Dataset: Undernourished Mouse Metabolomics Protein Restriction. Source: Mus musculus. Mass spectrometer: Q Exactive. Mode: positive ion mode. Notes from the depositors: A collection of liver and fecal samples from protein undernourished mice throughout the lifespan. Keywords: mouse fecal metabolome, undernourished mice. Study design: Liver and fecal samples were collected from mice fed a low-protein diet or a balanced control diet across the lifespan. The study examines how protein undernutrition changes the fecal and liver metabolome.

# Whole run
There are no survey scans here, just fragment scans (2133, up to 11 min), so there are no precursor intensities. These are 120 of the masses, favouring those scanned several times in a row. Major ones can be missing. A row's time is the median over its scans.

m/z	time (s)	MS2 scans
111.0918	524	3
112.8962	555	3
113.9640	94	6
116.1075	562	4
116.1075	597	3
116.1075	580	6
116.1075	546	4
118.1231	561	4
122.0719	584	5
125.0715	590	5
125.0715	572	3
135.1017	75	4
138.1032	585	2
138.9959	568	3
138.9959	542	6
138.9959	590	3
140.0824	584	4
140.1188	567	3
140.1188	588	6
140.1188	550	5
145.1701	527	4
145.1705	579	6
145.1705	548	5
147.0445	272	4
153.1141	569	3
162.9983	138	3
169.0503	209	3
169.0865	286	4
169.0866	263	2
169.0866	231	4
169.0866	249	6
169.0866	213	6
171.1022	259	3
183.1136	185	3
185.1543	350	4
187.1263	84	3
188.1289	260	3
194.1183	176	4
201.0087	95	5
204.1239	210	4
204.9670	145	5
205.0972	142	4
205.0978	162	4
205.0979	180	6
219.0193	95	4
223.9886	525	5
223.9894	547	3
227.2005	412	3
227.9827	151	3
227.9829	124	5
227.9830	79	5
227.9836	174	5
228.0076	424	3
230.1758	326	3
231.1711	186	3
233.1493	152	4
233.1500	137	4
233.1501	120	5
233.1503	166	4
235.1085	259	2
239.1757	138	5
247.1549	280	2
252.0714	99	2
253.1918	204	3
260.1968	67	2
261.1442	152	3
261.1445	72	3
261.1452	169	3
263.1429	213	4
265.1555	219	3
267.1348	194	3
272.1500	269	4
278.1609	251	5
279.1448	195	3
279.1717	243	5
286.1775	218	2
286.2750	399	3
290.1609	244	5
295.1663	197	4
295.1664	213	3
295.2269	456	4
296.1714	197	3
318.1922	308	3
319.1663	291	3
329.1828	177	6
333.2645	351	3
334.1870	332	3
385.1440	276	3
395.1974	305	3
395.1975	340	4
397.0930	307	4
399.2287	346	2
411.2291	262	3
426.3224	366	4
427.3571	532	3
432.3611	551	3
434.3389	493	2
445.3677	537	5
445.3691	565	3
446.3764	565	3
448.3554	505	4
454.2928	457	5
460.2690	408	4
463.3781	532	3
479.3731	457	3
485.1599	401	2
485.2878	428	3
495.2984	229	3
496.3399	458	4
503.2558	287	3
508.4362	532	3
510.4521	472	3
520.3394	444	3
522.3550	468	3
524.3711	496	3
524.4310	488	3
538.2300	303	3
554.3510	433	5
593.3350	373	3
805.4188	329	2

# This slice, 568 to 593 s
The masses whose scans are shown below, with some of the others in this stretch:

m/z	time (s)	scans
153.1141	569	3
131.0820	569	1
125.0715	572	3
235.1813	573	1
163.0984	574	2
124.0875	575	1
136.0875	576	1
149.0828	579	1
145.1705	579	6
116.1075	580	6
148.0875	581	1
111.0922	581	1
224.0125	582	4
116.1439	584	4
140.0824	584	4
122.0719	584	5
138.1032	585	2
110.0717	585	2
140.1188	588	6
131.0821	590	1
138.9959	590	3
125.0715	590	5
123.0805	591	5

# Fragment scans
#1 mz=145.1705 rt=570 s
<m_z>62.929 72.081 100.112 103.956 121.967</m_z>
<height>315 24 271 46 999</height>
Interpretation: Ion C8H21N2+, likely [M+H]+ of C8H20N2; structure open. Much of the strong signal is not assigned to this ion.

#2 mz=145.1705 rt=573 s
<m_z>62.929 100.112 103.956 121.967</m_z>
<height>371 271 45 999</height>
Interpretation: Ion C8H21N2+, likely [M+H]+ of C8H20N2; structure open. Much of the strong signal is not assigned to this ion.

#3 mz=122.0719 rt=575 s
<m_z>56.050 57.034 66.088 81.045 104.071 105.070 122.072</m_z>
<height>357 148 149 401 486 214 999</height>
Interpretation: Tentative composition C6H8N3+.

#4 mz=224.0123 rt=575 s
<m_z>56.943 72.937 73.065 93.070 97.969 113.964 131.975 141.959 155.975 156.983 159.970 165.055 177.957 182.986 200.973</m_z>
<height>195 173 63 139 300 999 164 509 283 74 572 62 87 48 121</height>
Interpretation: Likely inorganic or metal-containing ion.

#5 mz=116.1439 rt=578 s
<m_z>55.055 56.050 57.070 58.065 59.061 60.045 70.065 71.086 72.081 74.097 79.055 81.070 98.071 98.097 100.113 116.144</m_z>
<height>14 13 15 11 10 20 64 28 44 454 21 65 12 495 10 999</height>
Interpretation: Ion C7H18N+, likely [M+H]+ of C7H17N; structure open.

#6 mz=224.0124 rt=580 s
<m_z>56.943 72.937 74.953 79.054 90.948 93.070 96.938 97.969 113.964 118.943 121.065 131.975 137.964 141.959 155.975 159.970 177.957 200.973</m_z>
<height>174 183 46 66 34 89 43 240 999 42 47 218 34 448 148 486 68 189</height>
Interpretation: Likely inorganic or metal-containing ion.

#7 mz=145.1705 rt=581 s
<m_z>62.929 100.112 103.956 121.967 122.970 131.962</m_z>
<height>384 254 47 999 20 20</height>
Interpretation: Ion C8H21N2+, likely [M+H]+ of C8H20N2; structure open. Much of the strong signal is not assigned to this ion.

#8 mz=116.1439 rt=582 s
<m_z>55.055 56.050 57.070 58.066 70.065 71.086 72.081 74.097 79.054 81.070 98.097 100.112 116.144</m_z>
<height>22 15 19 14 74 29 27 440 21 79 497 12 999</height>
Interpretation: Ion C7H18N+, likely [M+H]+ of C7H17N; structure open.

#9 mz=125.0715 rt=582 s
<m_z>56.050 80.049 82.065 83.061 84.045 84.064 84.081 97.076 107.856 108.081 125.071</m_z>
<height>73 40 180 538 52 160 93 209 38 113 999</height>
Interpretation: Ion C6H9N2O+, likely [M+H]+ of C6H8N2O; structure open.
Fragment ions: 56.050 C3H6N+ (C3H3NO lost) | 80.049 C5H6N+ (CH3NO lost) | 82.065 C5H8N+ (HNCO lost) | 83.061 C4H7N2+ (C2H2O lost) | 84.045 C4H6NO+ (C2H3N lost) | 97.076 C5H9N2+ (CO lost) | 125.071 C6H9N2O+ (precursor)

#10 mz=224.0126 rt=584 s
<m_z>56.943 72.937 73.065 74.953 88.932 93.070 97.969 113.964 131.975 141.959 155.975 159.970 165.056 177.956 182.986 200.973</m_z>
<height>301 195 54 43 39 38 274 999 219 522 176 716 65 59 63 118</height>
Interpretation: Likely inorganic or metal-containing ion.

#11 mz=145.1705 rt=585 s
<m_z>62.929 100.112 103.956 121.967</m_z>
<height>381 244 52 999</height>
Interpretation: Ion C8H21N2+, likely [M+H]+ of C8H20N2; structure open. Much of the strong signal is not assigned to this ion.

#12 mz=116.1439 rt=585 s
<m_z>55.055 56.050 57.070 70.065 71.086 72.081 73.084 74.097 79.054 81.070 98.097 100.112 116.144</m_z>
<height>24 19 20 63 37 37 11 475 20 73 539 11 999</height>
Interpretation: Ion C7H18N+, likely [M+H]+ of C7H17N; structure open.

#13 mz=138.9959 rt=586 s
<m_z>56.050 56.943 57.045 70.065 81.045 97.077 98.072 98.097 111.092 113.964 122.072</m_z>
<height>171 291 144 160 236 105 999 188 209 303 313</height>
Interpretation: Reads as iron adduct ion (FeC4H7N2+). A better scan would help confirm this.

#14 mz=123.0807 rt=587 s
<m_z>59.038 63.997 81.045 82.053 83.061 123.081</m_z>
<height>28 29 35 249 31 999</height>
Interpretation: Tentative composition C8H11O+. A better scan would help confirm this.

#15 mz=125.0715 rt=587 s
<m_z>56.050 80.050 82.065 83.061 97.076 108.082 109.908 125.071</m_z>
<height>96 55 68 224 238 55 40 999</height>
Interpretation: Ion C6H9N2O+, likely [M+H]+ of C6H8N2O; structure open.
Fragment ions: 56.050 C3H6N+ (C3H3NO lost) | 80.050 C5H6N+ (CH3NO lost) | 82.065 C5H8N+ (HNCO lost) | 83.061 C4H7N2+ (C2H2O lost) | 97.076 C5H9N2+ (CO lost) | 125.071 C6H9N2O+ (precursor)

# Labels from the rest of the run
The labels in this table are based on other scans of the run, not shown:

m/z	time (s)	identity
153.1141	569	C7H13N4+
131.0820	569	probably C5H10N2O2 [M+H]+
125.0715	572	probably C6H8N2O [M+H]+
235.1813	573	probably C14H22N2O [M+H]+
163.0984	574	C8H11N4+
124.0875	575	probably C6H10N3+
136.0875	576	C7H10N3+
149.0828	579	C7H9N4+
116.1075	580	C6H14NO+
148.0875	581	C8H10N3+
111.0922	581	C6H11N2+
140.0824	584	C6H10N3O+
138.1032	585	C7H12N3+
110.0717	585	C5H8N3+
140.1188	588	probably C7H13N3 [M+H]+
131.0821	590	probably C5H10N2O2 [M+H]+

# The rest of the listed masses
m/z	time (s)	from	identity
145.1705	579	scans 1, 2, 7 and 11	probably C8H20N2 [M+H]+ (the spectrum may be mixed)
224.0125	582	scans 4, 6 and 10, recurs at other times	probably an inorganic or metal-containing ion (perhaps background, or a peak's tail)
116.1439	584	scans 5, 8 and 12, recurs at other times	probably C7H17N [M+H]+ (perhaps background, or a peak's tail)
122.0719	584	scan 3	tentatively C6H8N3+
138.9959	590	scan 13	probably an iron adduct ion
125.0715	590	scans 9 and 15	probably C6H8N2O [M+H]+
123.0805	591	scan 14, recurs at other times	tentatively C8H11O+ (perhaps background, or a peak's tail)